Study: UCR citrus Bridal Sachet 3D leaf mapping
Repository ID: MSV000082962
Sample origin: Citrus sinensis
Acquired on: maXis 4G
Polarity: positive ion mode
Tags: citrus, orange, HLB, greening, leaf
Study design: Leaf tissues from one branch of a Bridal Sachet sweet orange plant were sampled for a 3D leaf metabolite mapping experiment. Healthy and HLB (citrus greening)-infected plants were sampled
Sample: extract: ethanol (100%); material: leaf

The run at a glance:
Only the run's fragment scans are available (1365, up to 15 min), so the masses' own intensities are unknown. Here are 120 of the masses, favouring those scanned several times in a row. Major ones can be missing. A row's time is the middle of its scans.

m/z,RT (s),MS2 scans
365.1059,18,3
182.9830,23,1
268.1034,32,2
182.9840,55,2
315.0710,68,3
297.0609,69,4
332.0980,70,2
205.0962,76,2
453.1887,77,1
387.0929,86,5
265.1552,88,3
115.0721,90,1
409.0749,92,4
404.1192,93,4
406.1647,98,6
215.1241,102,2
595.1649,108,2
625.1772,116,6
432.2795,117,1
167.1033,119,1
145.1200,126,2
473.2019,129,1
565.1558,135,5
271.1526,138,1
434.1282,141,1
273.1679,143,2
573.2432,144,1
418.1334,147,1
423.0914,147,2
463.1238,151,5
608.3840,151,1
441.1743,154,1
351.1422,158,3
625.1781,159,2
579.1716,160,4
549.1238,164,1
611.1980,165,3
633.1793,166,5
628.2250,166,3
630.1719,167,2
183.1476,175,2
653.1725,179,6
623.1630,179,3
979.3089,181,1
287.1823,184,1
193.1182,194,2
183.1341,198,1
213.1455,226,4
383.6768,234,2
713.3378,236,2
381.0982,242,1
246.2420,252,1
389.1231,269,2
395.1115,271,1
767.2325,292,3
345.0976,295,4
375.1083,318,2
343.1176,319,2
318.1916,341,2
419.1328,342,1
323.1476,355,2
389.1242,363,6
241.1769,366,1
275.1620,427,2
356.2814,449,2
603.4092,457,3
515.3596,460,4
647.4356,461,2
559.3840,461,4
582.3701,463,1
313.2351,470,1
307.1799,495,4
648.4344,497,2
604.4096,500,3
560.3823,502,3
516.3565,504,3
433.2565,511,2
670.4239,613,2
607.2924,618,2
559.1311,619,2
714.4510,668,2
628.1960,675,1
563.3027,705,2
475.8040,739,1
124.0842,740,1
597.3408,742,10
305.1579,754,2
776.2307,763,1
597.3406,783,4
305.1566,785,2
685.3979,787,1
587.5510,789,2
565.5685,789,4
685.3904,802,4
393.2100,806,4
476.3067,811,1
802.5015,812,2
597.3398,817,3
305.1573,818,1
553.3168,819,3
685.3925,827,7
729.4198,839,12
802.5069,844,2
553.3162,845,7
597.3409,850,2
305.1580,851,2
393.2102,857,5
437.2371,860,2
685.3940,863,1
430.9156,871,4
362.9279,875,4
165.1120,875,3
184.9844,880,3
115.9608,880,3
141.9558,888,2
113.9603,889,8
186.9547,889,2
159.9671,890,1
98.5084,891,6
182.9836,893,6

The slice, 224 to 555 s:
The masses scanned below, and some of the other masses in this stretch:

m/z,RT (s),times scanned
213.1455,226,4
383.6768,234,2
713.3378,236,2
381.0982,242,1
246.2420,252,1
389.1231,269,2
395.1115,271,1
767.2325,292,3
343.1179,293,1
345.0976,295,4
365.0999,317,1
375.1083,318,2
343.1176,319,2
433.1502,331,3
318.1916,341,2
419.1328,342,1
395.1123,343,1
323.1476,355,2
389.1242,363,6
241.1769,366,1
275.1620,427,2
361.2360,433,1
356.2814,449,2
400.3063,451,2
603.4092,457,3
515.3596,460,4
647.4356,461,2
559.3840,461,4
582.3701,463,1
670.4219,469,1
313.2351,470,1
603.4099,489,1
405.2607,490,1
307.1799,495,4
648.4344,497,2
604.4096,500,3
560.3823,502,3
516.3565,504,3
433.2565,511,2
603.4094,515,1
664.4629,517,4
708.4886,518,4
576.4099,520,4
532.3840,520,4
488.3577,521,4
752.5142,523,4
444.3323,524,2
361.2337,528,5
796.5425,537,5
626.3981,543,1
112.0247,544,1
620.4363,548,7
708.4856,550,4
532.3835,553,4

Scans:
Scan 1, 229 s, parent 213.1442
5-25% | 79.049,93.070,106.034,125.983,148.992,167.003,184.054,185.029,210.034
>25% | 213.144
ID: Ion formula probably C10H22NaO3+. This ion alone may not settle the call.

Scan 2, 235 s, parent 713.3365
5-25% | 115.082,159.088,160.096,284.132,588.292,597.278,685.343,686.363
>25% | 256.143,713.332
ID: Likely formula C37H44N8O7 ([M+H]+, ion C37H45N8O7+). Class: Carboxylic acids and derivatives. A better scan would help confirm this.
Peaks:
  713.332: C37H45N8O7+ precursor
  685.343: C36H45N8O6+
  256.143: C15H18N3O+
  160.096: C7H14NO3+
  159.088: C5H11N4O2+
Structure candidates for C37H44N8O7 [M+H]+, most likely first:
  CC1NC(=O)CNC(=O)CNC(=O)C(Cc2ccccc2)NC(=O)C(Cc2c[nH]c3ccccc23)NC(=O)C2CCCN2C(=O)C2CCCN2C1=O (in silico): 19%
  not listed: 81%

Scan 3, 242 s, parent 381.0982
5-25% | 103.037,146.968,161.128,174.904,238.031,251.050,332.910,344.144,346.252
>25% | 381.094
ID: Ion formula probably C19H18NaO7+. A better scan would help confirm this.

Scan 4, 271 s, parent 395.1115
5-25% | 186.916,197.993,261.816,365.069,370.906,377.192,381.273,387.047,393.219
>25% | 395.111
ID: Ion formula probably C20H20NaO7+. A better scan would help confirm this.

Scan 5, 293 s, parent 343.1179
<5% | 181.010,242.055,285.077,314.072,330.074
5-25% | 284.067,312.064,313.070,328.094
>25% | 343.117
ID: [M+H]+ of C19H18O6; probably 6-Demethoxytangeretin, COc1ccc(-c2cc(=O)c3c(OC)cc(OC)c(OC)c3o2)cc1 or a near isomer. Class: Flavonoids.
Peaks:
  343.117: C19H19O6+ precursor
  313.070: C17H13O6+
  285.077: C16H13O5+
Structure candidates for C19H18O6 [M+H]+, most likely first:
  6-Demethoxytangeretin, COc1ccc(-c2cc(=O)c3c(OC)cc(OC)c(OC)c3o2)cc1: 23%
  Scutellarein tetramethyl ether, COc1ccc(-c2cc(=O)c3c(OC)c(OC)c(OC)cc3o2)cc1: 11%
  COc1ccc(-c2coc3c(OC)c(OC)cc(OC)c3c2=O)cc1: 4%
  not listed: 62%

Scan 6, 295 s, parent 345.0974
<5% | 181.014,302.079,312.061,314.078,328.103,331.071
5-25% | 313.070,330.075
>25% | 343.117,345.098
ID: Ion formula C18H17O7+; adduct and structure open.

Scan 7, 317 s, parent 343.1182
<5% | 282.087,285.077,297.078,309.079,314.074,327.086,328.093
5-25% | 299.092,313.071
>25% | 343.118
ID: C19H18O6, seen as [M+H]+. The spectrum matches Scutellarein tetramethyl ether, c1(OC)c(OC)c(OC)cc2oc(-c3ccc(OC)cc3)cc(=O)c12 (MSI level 2). Belongs to Flavonoids.
Peaks:
  343.118: C19H19O6+ precursor
  327.086: C18H15O6+
  313.071: C17H13O6+
  299.092: C17H15O5+
  285.077: C16H13O5+

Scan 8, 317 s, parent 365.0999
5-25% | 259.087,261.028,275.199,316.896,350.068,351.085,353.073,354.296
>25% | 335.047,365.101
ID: Comes out with scan 7, and together they fit one molecule, C19H18O6, as [M+H]+ there and [M+Na]+ here. The ion is then C19H18NaO6+.

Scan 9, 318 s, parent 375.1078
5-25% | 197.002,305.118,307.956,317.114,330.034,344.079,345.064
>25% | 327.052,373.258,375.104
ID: Ion formula C19H19O8+; adduct and structure open. A better scan would help confirm this. Much of the strong signal is not assigned to this ion.

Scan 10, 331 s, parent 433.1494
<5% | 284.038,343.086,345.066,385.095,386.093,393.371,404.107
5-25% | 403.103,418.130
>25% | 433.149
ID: Likely formula C22H24O9 ([M+H]+, ion C22H25O9+). Class: Flavonoids.
Peaks:
  433.149: C22H25O9+ precursor
  403.103: C20H19O9+

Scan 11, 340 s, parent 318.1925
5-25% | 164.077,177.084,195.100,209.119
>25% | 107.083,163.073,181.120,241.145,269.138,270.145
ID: Likely formula C15H24O6 ([M+NH4]+, ion C15H28NO6+). A better scan would help confirm this.
Peaks:
  269.138: C14H21O5+
  181.120: C11H17O2+
  163.073: C10H11O2+

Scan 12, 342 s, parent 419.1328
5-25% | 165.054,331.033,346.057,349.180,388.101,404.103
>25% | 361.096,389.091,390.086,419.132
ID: Likely formula C21H22O9 ([M+H]+, ion C21H23O9+). Much of the strong signal is not assigned to this ion.

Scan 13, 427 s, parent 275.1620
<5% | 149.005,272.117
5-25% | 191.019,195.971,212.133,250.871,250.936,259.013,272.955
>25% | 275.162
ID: Ion formula probably C15H24NaO3+. This ion alone may not settle the call.

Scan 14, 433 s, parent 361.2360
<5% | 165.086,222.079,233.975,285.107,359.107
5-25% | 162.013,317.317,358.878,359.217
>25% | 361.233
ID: Ion formula probably C20H34NaO4+. A better scan would help confirm this.

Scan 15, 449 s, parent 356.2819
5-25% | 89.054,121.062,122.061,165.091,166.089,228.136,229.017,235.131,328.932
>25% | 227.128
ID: Tentatively CC(C)(C)CC(C)(C)c1ccc(OCCOCCOCCO)cc1 (C20H34O4, [M+NH4]+). A better scan would help confirm this.
Peaks:
  227.128: C12H19O4+
  165.091: C10H13O2+
Structure candidates for C20H34O4 [M+NH4]+, most likely first:
  CC(C)(C)CC(C)(C)c1ccc(OCCOCCOCCO)cc1: 68%
  CCCCCC(C)(C)c1ccc(OCCOCCOCCO)cc1: 3%
  not listed: 29%

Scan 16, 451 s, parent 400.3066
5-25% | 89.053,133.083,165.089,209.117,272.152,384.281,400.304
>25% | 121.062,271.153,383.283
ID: Tentatively Triton X-45(n=4), CC(C)(C)CC(C)(C)c1ccc(OCCOCCOCCOCCO)cc1 (C22H38O5, [M+NH4]+). Class: Benzene and substituted derivatives. A better scan would help confirm this.
Peaks:
  400.304: C22H42NO5+ precursor
  271.153: C14H23O5+
  209.117: C12H17O3+
  165.089: C10H13O2+
Structure candidates for C22H38O5 [M+NH4]+, most likely first:
  Triton X-45(n=4), CC(C)(C)CC(C)(C)c1ccc(OCCOCCOCCOCCO)cc1: 65%
  not listed: 35%

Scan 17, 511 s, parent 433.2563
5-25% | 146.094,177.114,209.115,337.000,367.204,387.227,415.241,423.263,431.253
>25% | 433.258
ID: Ion formula C23H38NaO6+; adduct and structure open. This ion alone may not settle the call.

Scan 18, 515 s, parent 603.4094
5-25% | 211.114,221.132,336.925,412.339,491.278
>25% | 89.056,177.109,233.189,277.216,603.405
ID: Ion formula probably C32H59O10+.

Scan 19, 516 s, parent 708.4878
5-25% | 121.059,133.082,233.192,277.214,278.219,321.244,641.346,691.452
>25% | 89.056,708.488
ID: Ion formula C36H70NO12+; adduct and structure open. A better scan would help confirm this.

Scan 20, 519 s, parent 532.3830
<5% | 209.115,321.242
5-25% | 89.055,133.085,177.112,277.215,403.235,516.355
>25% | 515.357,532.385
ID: [M+NH4]+ of C28H50O8, probably CC(C)(C)CC(C)(C)c1ccc(OCCOCCOCCOCCOCCOCCOCCO)cc1. Class: Benzene and substituted derivatives.
Peaks:
  532.385: C28H54NO8+ precursor
  516.355: C27H50NO8+
  515.357: C28H51O8+
  277.215: C18H29O2+ (*CCOCCOc1ccc(C(C)(C)CC(C)(C)C)cc1)
  209.115: C12H17O3+
Structure candidates for C28H50O8 [M+NH4]+, most likely first:
  CC(C)(C)CC(C)(C)c1ccc(OCCOCCOCCOCCOCCOCCOCCO)cc1: 74%
  CCCCCC(C)(C)c1ccc(OCCOCCOCCOCCOCCOCCOCCO)cc1: 4%
  not listed: 22%

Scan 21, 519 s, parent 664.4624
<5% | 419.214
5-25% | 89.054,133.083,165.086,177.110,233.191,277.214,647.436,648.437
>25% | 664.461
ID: Likely formula C34H62O11 ([M+NH4]+, ion C34H66NO11+). A better scan would help confirm this.
Peaks:
  664.461: C34H66NO11+ precursor
  647.436: C34H63O11+
  277.214: C18H29O2+
  177.110: C8H17O4+
Structure candidates for C34H62O11 [M+NH4]+, most likely first:
  CCCCCCCCc1ccc(OCCOCCOCCOCCOCCOCCOCCOCCOCCOCCO)cc1: 31%
  Oxtoxynol-10, CC(C)(C)CC(C)(C)c1ccc(OCCOCCOCCOCCOCCOCCOCCOCCOCCOCCO)cc1: 7%
  CC(C)(C)c1ccc(OCCOCCOCCOCCOCCOCCOCCOCCOCCOCCO)c(C(C)(C)C)c1: 6%
  CC(C)CCCCCc1ccc(OCCOCCOCCOCCOCCOCCOCCOCCOCCOCCO)cc1: 6%
  not listed: 50%

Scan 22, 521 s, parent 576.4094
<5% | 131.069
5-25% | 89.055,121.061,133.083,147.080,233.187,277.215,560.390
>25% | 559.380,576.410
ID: [M+NH4]+ of C30H54O9, probably Anapoe-X-114, CC(C)(C)CC(C)(C)c1ccc(OCCOCCOCCOCCOCCOCCOCCOCCO)cc1. Class: Benzene and substituted derivatives.
Peaks:
  576.410: C30H58NO9+ precursor
  559.380: C30H55O9+
  277.215: C18H29O2+ (*CCOCCOc1ccc(C(C)(C)CC(C)(C)C)cc1)
  147.080: C10H11O+
  131.069: C6H11O3+
Structure candidates for C30H54O9 [M+NH4]+, most likely first:
  Anapoe-X-114, CC(C)(C)CC(C)(C)c1ccc(OCCOCCOCCOCCOCCOCCOCCOCCO)cc1: 71%
  CCCCCCCCc1ccc(OCCOCCOCCOCCOCCOCCOCCOCCO)cc1: 4%
  not listed: 25%

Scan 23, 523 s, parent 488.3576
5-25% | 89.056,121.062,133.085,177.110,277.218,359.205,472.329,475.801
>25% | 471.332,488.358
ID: [M+NH4]+ of C26H46O7, probably CC(C)(C)CC(C)(C)c1ccc(OCCOCCOCCOCCOCCOCCO)cc1. Class: Benzene and substituted derivatives.
Peaks:
  488.358: C26H50NO7+ precursor
  472.329: C25H46NO7+
  471.332: C26H47O7+
  359.205: C18H31O7+ (*c1ccc(OCCOCCOCCOCCOCCOCCO)cc1)
Structure candidates for C26H46O7 [M+NH4]+, most likely first:
  CC(C)(C)CC(C)(C)c1ccc(OCCOCCOCCOCCOCCOCCO)cc1: 74%
  not listed: 26%

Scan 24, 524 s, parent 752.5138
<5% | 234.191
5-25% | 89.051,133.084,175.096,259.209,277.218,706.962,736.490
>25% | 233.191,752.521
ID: Ion formula probably C38H74NO13+.

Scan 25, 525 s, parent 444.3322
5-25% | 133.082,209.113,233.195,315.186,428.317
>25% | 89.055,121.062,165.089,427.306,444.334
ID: Ion formula C24H46NO6+; adduct and structure open. A better scan would help confirm this.

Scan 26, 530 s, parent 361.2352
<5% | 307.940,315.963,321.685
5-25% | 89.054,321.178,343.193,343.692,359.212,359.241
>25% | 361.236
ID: Ion formula probably C22H33O4+. A better scan would help confirm this.

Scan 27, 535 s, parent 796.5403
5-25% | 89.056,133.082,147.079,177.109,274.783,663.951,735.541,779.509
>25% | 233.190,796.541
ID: Ion formula probably C40H78NO14+. A better scan would help confirm this.
Peaks:
  796.541: C40H78NO14+ precursor
  779.509: C40H75O14+
  147.079: C10H11O+
Structure candidates for C40H74O14 [M+NH4]+, most likely first:
  CCCCCCCCc1ccc(OCCOCCOCCOCCOCCOCCOCCOCCOCCOCCOCCOCCOCCO)cc1: 10%
  Triton X-100.13, CC(C)(C)CC(C)(C)c1ccc(OCCOCCOCCOCCOCCOCCOCCOCCOCCOCCOCCOCCOCCO)cc1: 9%
  not listed: 81%

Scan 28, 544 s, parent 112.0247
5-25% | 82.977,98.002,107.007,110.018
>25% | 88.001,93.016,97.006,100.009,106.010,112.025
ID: Likely magnesium adduct ion: MgC3H6NO2+.

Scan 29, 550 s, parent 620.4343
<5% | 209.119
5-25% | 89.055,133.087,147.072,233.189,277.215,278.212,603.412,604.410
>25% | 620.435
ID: Ion formula probably C32H62NO10+. Class: Phenol ethers.
Peaks:
  620.435: C32H62NO10+ precursor
  603.412: C32H59O10+
  278.212: C17H28NO2+
  277.215: C18H29O2+

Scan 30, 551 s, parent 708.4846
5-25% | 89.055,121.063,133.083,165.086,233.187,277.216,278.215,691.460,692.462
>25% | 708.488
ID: Ion formula C36H70NO12+; adduct and structure open. A better scan would help confirm this.

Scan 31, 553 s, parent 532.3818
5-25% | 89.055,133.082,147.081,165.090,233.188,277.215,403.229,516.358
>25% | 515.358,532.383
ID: [M+NH4]+ of C28H50O8, probably CC(C)(C)CC(C)(C)c1ccc(OCCOCCOCCOCCOCCOCCOCCO)cc1. Class: Benzene and substituted derivatives.
Peaks:
  532.383: C28H54NO8+ precursor
  515.358: C28H51O8+
  403.229: C20H35O8+ (*c1ccc(OCCOCCOCCOCCOCCOCCOCCO)cc1)
  277.215: C18H29O2+ (*CCOCCOc1ccc(C(C)(C)CC(C)(C)C)cc1)
  165.090: C10H13O2+
  147.081: C10H11O+
Structure candidates for C28H50O8 [M+NH4]+, most likely first:
  CC(C)(C)CC(C)(C)c1ccc(OCCOCCOCCOCCOCCOCCOCCO)cc1: 72%
  CCCCCC(C)(C)c1ccc(OCCOCCOCCOCCOCCOCCOCCO)cc1: 4%
  not listed: 24%

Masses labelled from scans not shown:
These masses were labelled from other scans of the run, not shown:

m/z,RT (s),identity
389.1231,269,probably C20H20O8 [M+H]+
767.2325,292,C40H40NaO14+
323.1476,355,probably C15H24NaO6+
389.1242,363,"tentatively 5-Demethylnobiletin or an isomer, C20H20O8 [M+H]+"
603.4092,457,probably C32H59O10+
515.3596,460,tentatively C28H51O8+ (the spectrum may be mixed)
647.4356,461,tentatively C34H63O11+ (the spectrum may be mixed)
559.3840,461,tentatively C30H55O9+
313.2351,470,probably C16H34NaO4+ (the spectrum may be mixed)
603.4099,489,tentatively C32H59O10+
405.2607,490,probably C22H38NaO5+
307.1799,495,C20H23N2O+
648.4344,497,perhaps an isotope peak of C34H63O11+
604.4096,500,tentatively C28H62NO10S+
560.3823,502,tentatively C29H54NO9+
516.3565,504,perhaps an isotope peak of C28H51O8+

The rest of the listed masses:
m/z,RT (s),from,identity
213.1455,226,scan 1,tentatively C10H22NaO3+
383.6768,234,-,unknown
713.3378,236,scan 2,probably C37H44N8O7 [M+H]+
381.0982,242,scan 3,tentatively C19H18NaO7+
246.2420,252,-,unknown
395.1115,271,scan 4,tentatively C20H20NaO7+
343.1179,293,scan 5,"likely 6-Demethoxytangeretin or an isomer, C19H18O6 [M+H]+"
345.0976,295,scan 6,probably C18H17O7+
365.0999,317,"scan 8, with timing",probably [M+Na]+ of the molecule that gives 343.1176 (putatively Scutellarein tetramethyl ether)
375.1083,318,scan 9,probably C19H19O8+ (the spectrum may be mixed)
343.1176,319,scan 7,"putatively Scutellarein tetramethyl ether, C19H18O6 [M+H]+"
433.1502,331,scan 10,probably C22H24O9 [M+H]+
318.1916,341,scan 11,probably C15H24O6 [M+NH4]+
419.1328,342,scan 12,probably C21H22O9 [M+H]+ (the spectrum may be mixed)
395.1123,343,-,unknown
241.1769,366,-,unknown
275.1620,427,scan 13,tentatively C15H24NaO3+
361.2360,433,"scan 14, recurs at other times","tentatively C20H34NaO4+ (perhaps background, or a peak's tail)"
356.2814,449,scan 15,"tentatively CC(C)(C)CC(C)(C)c1ccc(OCCOCCOCCO)cc1, C20H34O4 [M+NH4]+, usually a lab contaminant"
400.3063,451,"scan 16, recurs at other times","tentatively Triton X-45(n=4), C22H38O5 [M+NH4]+, usually a lab contaminant (perhaps background, or a peak's tail)"
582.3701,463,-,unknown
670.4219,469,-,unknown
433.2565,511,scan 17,probably C23H38NaO6+
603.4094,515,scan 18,tentatively C32H59O10+
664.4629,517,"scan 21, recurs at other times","probably C34H62O11 [M+NH4]+ (perhaps background, or a peak's tail)"
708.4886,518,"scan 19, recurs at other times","probably C36H70NO12+ (perhaps background, or a peak's tail)"
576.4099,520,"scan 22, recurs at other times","likely Anapoe-X-114, C30H54O9 [M+NH4]+, usually a lab contaminant (perhaps background, or a peak's tail)"
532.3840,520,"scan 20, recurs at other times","likely CC(C)(C)CC(C)(C)c1ccc(OCCOCCOCCOCCOCCOCCOCCO)cc1, C28H50O8 [M+NH4]+, usually a lab contaminant (perhaps background, or a peak's tail)"
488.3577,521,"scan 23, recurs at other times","likely CC(C)(C)CC(C)(C)c1ccc(OCCOCCOCCOCCOCCOCCO)cc1, C26H46O7 [M+NH4]+, usually a lab contaminant (perhaps background, or a peak's tail)"
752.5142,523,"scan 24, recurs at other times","tentatively C38H74NO13+ (perhaps background, or a peak's tail)"
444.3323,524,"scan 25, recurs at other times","probably C24H46NO6+ (perhaps background, or a peak's tail)"
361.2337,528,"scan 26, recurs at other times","tentatively C22H33O4+ (perhaps background, or a peak's tail)"
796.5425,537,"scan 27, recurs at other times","tentatively C40H78NO14+ (perhaps background, or a peak's tail)"
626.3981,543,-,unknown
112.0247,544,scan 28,probably a magnesium adduct ion
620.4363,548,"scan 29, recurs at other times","tentatively C32H62NO10+ (perhaps background, or a peak's tail)"
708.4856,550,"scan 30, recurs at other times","probably C36H70NO12+ (perhaps background, or a peak's tail)"
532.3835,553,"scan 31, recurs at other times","likely CC(C)(C)CC(C)(C)c1ccc(OCCOCCOCCOCCOCCOCCOCCO)cc1, C28H50O8 [M+NH4]+, usually a lab contaminant (perhaps background, or a peak's tail)"

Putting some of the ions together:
- At 319 s, 2 masses probably come from one molecule, putatively Scutellarein tetramethyl ether (C19H18O6): 343.1176 [M+H]+ and 365.0999 [M+Na]+.